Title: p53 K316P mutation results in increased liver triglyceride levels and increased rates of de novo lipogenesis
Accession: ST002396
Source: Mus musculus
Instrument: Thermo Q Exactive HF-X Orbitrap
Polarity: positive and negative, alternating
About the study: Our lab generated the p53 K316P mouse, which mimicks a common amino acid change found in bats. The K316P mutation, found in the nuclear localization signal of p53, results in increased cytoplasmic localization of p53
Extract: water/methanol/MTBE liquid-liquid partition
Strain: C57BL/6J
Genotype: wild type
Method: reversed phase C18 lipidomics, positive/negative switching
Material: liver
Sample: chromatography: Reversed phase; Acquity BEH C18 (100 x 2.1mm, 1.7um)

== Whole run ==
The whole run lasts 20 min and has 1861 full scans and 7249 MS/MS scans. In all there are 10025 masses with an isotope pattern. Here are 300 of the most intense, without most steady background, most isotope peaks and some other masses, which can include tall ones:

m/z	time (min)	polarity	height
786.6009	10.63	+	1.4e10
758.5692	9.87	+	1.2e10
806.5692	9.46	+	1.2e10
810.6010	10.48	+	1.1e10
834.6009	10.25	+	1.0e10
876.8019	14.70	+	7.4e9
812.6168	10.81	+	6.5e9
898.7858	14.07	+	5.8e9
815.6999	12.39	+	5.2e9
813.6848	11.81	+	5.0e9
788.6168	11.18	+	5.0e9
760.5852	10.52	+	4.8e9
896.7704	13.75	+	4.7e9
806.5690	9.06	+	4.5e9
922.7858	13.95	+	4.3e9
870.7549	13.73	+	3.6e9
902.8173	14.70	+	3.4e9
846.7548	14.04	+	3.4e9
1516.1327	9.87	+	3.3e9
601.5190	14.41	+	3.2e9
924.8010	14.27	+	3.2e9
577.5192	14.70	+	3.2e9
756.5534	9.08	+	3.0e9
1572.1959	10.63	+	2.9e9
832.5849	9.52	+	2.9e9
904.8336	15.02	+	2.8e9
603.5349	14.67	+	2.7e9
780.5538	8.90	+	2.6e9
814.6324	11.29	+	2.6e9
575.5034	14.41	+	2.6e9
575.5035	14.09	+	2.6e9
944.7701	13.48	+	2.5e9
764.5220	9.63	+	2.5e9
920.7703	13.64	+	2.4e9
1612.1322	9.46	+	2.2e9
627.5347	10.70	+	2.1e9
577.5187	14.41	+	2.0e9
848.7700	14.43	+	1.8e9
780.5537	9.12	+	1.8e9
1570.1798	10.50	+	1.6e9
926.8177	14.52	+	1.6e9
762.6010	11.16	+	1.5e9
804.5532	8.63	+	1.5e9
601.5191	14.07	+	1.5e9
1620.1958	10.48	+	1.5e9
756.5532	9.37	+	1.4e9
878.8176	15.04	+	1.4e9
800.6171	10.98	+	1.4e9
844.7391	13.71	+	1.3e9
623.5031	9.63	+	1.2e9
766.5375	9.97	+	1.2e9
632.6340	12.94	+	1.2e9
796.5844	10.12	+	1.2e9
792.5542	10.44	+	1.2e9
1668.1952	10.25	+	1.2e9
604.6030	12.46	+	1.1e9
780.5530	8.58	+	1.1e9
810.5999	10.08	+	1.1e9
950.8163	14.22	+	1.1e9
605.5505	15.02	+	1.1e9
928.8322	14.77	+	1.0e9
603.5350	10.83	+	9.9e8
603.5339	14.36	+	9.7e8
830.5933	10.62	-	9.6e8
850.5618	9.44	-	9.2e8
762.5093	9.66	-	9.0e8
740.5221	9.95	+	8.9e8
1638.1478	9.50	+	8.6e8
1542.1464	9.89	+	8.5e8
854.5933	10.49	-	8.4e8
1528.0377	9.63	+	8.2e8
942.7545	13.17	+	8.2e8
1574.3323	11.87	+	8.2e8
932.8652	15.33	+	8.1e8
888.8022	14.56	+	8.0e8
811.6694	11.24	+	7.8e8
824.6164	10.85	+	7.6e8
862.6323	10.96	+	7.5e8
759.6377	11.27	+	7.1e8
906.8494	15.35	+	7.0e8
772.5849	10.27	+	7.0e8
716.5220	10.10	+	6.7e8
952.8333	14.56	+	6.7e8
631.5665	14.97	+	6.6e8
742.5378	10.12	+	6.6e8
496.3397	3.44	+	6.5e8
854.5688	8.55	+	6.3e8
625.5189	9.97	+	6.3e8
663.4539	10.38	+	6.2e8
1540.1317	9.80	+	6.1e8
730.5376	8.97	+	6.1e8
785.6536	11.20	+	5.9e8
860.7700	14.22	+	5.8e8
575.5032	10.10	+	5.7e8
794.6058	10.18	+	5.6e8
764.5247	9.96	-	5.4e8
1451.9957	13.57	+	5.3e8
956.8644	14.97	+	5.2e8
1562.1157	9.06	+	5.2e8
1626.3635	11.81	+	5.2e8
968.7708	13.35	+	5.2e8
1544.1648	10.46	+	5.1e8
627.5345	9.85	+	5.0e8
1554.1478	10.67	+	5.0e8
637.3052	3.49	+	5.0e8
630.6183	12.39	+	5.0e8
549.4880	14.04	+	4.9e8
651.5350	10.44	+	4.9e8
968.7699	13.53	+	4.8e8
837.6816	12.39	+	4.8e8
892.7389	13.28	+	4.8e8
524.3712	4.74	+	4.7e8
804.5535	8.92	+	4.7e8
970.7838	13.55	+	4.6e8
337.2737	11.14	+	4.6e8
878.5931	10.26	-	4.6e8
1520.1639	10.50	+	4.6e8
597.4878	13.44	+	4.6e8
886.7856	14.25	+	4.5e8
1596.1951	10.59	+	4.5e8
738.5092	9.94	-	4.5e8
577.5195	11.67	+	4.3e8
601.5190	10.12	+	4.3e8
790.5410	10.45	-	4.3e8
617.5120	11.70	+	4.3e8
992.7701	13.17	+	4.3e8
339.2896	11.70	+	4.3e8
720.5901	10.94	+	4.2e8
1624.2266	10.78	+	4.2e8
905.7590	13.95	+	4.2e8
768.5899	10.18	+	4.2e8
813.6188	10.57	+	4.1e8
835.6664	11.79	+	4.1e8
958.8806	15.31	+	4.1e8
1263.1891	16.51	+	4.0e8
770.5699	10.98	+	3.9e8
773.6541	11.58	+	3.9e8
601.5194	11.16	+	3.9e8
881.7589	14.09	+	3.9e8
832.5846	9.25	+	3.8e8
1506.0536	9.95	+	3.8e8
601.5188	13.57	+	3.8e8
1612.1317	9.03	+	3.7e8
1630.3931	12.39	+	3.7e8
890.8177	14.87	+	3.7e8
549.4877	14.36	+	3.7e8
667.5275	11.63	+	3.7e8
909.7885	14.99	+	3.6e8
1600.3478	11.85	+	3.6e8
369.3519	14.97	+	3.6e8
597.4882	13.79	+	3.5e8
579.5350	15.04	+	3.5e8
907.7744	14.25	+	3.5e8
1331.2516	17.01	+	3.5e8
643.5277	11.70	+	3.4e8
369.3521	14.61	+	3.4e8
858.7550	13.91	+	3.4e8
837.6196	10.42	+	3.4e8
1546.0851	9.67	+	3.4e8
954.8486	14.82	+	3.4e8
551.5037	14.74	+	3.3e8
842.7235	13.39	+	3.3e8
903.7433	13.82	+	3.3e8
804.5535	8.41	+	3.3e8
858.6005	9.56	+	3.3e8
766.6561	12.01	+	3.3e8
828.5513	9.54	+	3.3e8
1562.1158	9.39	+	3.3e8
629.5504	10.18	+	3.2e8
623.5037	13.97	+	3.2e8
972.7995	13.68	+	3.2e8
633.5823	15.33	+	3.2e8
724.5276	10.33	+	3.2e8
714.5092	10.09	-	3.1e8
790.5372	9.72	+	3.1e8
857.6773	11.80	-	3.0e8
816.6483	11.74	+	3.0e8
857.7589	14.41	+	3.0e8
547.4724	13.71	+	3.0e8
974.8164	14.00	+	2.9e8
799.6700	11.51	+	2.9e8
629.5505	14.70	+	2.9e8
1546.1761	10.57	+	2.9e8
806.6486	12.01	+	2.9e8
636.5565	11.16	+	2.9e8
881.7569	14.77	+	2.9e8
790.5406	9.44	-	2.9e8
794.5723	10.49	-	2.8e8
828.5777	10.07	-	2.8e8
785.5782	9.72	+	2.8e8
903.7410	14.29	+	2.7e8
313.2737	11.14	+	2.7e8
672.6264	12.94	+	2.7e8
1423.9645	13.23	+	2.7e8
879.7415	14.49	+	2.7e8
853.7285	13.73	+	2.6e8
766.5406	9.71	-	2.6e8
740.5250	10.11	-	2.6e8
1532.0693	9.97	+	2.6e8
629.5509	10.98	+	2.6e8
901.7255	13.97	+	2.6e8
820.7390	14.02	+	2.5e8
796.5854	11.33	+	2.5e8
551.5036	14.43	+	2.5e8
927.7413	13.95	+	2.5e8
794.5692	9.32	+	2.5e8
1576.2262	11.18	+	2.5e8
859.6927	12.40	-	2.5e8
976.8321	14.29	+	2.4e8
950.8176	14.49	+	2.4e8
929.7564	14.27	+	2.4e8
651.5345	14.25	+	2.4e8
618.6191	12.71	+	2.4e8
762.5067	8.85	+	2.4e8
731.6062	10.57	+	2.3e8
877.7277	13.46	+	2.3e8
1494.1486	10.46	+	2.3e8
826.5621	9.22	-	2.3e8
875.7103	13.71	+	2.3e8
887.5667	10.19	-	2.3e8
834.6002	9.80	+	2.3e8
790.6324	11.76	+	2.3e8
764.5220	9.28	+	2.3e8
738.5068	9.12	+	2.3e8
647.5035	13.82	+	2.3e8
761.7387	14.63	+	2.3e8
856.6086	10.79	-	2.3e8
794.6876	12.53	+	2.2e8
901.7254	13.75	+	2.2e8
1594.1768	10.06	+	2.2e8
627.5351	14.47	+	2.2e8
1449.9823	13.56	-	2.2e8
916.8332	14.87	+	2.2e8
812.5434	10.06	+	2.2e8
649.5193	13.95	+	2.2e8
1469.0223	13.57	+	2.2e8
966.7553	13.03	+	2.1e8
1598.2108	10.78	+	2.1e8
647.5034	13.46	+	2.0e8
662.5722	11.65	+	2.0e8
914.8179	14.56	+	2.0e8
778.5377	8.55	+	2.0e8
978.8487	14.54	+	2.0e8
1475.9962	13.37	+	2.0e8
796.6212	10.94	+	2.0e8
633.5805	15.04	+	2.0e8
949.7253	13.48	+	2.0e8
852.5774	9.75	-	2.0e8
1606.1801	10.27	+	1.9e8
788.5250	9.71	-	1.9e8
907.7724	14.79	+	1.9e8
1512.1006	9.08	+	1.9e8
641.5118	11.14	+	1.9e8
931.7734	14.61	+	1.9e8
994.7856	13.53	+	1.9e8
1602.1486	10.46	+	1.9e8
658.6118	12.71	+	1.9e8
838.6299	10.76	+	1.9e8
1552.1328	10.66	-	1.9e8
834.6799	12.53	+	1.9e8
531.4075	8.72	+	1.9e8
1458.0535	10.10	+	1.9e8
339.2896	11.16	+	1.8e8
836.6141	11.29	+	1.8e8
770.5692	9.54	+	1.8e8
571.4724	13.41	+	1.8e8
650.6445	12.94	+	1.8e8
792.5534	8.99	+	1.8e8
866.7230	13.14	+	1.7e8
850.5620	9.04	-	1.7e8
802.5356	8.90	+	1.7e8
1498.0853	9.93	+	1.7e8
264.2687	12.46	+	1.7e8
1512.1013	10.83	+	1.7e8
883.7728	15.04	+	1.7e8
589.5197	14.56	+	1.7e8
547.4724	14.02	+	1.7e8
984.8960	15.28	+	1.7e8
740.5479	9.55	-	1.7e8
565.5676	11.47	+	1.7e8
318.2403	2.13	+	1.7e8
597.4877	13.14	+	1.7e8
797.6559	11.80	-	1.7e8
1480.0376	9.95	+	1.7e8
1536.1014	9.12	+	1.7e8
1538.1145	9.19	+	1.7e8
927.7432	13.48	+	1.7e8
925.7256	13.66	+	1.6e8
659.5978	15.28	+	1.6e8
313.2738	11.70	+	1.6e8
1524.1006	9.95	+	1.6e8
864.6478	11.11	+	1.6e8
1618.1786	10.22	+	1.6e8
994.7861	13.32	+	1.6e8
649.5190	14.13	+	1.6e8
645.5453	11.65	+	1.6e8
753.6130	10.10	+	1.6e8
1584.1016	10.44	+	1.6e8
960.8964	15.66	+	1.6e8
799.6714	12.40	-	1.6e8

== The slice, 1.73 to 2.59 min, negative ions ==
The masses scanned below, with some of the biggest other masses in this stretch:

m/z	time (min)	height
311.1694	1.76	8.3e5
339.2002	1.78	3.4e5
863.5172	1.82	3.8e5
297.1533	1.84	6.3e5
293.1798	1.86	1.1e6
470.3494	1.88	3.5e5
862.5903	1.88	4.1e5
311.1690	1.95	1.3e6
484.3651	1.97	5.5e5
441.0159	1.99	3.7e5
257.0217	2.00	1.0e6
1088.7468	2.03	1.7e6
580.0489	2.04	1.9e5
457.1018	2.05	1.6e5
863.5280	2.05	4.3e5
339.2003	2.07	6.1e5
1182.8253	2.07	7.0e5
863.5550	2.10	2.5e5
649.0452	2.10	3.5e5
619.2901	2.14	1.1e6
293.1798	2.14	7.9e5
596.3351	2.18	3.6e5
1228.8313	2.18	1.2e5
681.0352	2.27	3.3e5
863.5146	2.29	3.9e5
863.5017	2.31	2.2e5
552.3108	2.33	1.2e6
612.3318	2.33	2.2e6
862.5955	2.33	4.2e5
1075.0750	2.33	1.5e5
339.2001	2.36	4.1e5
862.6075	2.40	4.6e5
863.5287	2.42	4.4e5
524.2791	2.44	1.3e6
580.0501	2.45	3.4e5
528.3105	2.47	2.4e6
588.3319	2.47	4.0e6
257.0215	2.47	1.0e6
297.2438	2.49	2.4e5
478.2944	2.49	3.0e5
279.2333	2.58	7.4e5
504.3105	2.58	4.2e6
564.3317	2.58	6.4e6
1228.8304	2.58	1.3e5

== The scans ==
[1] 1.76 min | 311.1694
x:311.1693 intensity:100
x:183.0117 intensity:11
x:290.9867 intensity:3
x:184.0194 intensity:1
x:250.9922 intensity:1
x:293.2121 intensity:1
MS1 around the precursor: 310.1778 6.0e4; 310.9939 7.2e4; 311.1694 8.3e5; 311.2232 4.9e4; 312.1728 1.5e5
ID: The ion is C17H27O3S-.

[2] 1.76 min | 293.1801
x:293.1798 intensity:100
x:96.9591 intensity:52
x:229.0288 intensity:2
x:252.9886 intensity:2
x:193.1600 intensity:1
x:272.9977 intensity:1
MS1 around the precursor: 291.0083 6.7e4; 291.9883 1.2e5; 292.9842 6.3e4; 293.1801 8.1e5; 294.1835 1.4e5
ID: Ion C14H29O4S-, likely [M-H]- of C14H30O4S; structure open.

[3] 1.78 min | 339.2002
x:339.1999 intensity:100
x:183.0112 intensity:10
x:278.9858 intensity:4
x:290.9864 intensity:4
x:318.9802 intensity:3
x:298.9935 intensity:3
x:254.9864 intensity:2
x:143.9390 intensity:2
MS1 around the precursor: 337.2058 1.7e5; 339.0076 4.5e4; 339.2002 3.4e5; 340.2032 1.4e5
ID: Ion C19H31O3S-, likely [M-H]- of C19H32O3S; structure open.

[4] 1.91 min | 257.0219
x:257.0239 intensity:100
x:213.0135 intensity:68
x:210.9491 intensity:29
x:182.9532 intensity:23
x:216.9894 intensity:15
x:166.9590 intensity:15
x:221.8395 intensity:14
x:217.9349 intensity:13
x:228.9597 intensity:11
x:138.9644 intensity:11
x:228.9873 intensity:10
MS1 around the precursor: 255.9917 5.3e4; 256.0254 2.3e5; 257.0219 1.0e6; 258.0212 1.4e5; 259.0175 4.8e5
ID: Probably not a sample metabolite as such: nickel adduct ion, NiC6H16N2O3Cl-. Estimated probability 0.73.

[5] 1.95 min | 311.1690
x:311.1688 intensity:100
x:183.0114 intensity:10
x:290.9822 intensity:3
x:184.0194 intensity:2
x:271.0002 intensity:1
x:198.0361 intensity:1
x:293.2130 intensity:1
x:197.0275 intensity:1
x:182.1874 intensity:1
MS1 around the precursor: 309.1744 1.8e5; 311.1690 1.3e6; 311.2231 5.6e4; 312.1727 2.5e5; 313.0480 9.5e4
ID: The ion is C17H27O3S-.

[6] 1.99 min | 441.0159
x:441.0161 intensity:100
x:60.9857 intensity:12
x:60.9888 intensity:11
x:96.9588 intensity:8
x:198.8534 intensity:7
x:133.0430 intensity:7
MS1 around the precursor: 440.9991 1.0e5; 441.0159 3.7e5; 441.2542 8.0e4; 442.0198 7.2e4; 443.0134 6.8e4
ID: Likely inorganic or metal-containing ion. Estimated probability 0.65.

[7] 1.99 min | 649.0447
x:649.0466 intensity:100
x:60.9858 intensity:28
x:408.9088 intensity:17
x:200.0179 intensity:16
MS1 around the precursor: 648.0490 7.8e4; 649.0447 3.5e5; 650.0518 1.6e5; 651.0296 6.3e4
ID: Ion formula probably C23H22O20P-. Estimated probability 0.54.

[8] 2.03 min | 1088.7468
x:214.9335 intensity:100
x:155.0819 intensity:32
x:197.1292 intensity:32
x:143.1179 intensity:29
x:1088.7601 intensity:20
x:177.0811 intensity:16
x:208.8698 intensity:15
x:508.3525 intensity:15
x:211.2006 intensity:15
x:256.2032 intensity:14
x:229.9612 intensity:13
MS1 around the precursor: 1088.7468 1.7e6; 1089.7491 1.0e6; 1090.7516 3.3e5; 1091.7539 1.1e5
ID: Ion formula probably C55H98N11O11-.

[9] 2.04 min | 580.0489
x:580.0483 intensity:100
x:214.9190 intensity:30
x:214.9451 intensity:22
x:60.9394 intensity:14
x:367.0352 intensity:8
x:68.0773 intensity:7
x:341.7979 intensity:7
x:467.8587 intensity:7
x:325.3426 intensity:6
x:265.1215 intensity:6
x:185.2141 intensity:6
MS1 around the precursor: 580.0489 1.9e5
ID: Likely inorganic or metal-containing ion. Estimated probability 0.80.

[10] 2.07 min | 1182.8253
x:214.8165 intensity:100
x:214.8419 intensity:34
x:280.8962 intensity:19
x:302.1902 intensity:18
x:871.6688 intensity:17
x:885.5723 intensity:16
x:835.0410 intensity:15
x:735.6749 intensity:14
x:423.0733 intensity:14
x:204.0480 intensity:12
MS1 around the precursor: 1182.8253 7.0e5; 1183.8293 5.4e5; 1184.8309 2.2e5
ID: Ion formula probably C62H108N11O11-. This ion alone may not settle the call. Some main peaks are unassigned, so the spectrum may be mixed.

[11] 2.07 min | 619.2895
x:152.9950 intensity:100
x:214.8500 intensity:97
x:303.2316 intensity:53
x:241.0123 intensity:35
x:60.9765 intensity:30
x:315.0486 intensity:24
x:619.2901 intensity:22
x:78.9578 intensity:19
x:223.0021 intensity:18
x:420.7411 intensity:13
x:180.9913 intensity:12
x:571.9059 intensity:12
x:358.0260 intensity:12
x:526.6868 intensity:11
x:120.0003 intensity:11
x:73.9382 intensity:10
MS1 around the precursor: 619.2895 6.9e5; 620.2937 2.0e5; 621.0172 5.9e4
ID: The ion is C29H48O12P-.

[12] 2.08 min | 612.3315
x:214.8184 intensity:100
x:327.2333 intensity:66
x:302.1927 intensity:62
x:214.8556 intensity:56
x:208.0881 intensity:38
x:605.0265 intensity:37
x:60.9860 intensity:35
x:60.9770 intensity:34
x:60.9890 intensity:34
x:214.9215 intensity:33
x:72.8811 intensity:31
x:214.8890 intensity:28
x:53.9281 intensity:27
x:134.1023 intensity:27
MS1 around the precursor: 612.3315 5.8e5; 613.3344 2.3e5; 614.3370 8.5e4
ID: Ion formula probably C31H51NO9P-. Some main peaks are unassigned, so the spectrum may be mixed.

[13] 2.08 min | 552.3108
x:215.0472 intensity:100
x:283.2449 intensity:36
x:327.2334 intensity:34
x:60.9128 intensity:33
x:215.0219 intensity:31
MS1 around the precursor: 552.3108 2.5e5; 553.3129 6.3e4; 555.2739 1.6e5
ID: Ion formula probably C29H47NO7P-. This ion alone may not settle the call.

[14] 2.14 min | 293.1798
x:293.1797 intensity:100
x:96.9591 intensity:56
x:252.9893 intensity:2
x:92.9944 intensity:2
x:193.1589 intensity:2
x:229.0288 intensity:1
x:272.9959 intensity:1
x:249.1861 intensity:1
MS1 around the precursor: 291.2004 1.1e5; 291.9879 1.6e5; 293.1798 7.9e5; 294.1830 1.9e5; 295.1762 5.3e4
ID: Ion C14H29O4S-, likely [M-H]- of C14H30O4S; structure open.

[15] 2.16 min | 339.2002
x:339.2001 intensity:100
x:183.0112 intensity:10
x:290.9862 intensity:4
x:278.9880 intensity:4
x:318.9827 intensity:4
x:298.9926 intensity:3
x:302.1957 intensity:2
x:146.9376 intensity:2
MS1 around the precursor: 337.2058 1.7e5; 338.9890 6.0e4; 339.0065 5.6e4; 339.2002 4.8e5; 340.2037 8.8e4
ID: Ion C19H31O3S-, likely [M-H]- of C19H32O3S; structure open.

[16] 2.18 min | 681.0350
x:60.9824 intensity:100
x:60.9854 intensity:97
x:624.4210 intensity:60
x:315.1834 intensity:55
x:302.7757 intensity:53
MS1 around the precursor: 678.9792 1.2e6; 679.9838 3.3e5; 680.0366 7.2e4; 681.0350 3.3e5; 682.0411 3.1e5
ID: Likely inorganic or metal-containing ion. Estimated probability 0.65.

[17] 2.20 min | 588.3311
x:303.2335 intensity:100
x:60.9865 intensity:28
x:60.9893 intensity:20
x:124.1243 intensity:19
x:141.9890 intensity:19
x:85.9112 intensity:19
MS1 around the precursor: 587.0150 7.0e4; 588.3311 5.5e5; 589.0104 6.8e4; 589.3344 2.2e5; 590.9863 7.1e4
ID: Likely the lipid LPC 20:4 (C28H50NO7P, [M+HCOO]-).

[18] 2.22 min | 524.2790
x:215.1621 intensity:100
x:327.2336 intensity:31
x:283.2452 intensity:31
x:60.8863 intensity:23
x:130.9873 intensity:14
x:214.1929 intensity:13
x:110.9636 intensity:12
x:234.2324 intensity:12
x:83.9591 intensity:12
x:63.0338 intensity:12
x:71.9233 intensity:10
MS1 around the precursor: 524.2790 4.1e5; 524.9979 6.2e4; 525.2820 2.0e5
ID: Ion formula probably C27H43NO7P-. Some main peaks are unassigned, so the spectrum may be mixed.

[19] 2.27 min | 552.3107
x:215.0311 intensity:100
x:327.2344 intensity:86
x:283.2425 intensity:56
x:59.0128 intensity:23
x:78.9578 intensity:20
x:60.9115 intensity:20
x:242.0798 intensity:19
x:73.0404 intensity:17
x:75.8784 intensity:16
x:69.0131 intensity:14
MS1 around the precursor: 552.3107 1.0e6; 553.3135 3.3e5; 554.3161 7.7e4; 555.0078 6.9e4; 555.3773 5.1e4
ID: The ion is C29H47NO7P-. A better scan would help confirm this.

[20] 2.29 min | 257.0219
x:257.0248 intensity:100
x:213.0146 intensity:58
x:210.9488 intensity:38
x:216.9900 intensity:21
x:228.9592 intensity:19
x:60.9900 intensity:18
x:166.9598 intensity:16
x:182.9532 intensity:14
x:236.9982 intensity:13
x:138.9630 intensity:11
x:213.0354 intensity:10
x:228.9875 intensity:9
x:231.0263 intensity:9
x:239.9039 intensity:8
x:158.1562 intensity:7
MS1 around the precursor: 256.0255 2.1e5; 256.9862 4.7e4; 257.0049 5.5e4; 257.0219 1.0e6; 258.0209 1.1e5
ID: Probably not a sample metabolite as such: nickel adduct ion, NiC6H16N2O3Cl-. Estimated probability 0.73.

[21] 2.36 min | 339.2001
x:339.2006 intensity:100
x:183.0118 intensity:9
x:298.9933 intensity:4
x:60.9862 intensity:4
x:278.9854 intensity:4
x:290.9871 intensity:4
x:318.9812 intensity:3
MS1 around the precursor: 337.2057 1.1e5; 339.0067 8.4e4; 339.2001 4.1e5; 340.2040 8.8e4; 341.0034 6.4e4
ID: Ion C19H31O3S-, likely [M-H]- of C19H32O3S; structure open.

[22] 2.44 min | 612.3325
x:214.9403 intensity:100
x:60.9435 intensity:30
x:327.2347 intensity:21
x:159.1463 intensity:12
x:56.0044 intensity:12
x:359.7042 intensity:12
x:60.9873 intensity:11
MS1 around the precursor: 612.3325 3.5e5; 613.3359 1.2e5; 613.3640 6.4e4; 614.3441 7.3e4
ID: Likely the lipid LPC 22:6 (C30H50NO7P, [M+HCOO]-). A better scan would help confirm this. Estimated probability 0.72.
Peak formulas, by exact mass: 327.2347 = C22H31O2-

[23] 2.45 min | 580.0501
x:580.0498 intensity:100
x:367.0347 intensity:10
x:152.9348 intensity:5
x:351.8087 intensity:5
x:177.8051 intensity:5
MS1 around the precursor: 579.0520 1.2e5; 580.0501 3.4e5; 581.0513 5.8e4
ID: Likely inorganic or metal-containing ion. Estimated probability 0.65.

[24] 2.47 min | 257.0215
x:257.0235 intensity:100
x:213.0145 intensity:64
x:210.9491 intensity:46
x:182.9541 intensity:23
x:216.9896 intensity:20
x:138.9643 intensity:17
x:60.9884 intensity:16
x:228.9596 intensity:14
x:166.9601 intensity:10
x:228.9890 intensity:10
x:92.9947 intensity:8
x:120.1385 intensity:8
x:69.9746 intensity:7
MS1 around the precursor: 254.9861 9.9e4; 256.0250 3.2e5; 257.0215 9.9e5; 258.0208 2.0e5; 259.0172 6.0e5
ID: Probably not a sample metabolite as such: nickel adduct ion, NiC6H16N2O3Cl-. Estimated probability 0.73.

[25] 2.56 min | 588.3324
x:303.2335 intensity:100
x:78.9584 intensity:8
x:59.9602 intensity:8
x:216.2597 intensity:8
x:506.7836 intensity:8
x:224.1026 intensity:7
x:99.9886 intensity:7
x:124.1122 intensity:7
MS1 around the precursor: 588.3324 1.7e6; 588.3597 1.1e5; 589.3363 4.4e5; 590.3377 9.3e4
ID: Ion formula probably C29H51NO9P-. This ion alone may not settle the call. Estimated probability 0.60.
Peak formulas, by exact mass: 78.9584 = O3P-; 303.2335 = C20H31O2-

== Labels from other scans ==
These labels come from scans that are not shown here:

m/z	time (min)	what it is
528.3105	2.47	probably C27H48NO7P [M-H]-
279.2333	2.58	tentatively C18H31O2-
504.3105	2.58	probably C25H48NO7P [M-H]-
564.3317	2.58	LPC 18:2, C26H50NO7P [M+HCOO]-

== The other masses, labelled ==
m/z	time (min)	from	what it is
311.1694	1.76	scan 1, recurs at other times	probably C17H27O3S- (perhaps background, or a peak's tail)
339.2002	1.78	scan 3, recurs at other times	probably C19H32O3S [M-H]- (perhaps background, or a peak's tail)
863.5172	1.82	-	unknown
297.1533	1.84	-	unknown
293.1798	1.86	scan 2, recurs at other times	probably C14H30O4S [M-H]- (perhaps background, or a peak's tail)
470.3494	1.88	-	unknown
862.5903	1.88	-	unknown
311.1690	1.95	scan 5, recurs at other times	probably C17H27O3S- (perhaps background, or a peak's tail)
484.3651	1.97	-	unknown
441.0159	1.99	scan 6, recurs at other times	probably an inorganic or metal-containing ion (perhaps background, or a peak's tail)
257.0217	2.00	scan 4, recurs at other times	probably a nickel adduct ion (perhaps background, or a peak's tail)
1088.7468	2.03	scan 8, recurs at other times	tentatively C55H98N11O11- (perhaps background, or a peak's tail)
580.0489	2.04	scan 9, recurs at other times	probably an inorganic or metal-containing ion (perhaps background, or a peak's tail)
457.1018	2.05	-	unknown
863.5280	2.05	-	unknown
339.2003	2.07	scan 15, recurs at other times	probably C19H32O3S [M-H]- (perhaps background, or a peak's tail)
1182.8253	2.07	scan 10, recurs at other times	tentatively C62H108N11O11- (the spectrum may be mixed) (perhaps background, or a peak's tail)
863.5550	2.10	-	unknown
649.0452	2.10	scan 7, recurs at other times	tentatively C23H22O20P- (perhaps background, or a peak's tail)
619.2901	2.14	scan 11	probably C29H48O12P-
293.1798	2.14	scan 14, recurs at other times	probably C14H30O4S [M-H]- (perhaps background, or a peak's tail)
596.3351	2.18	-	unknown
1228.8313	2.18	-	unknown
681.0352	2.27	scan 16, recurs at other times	probably an inorganic or metal-containing ion (perhaps background, or a peak's tail)
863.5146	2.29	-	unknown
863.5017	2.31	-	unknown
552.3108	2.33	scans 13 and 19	tentatively C29H47NO7P-
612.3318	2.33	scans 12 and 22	likely LPC 22:6, C30H50NO7P [M+HCOO]-
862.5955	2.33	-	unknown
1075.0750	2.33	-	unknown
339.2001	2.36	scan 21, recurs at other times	probably C19H32O3S [M-H]- (perhaps background, or a peak's tail)
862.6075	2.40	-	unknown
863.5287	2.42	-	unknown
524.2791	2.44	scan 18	tentatively C27H43NO7P- (the spectrum may be mixed)
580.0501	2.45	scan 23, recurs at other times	probably an inorganic or metal-containing ion (perhaps background, or a peak's tail)
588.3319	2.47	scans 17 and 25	likely LPC 20:4, C28H50NO7P [M+HCOO]-
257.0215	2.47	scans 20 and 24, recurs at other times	probably a nickel adduct ion (perhaps background, or a peak's tail)
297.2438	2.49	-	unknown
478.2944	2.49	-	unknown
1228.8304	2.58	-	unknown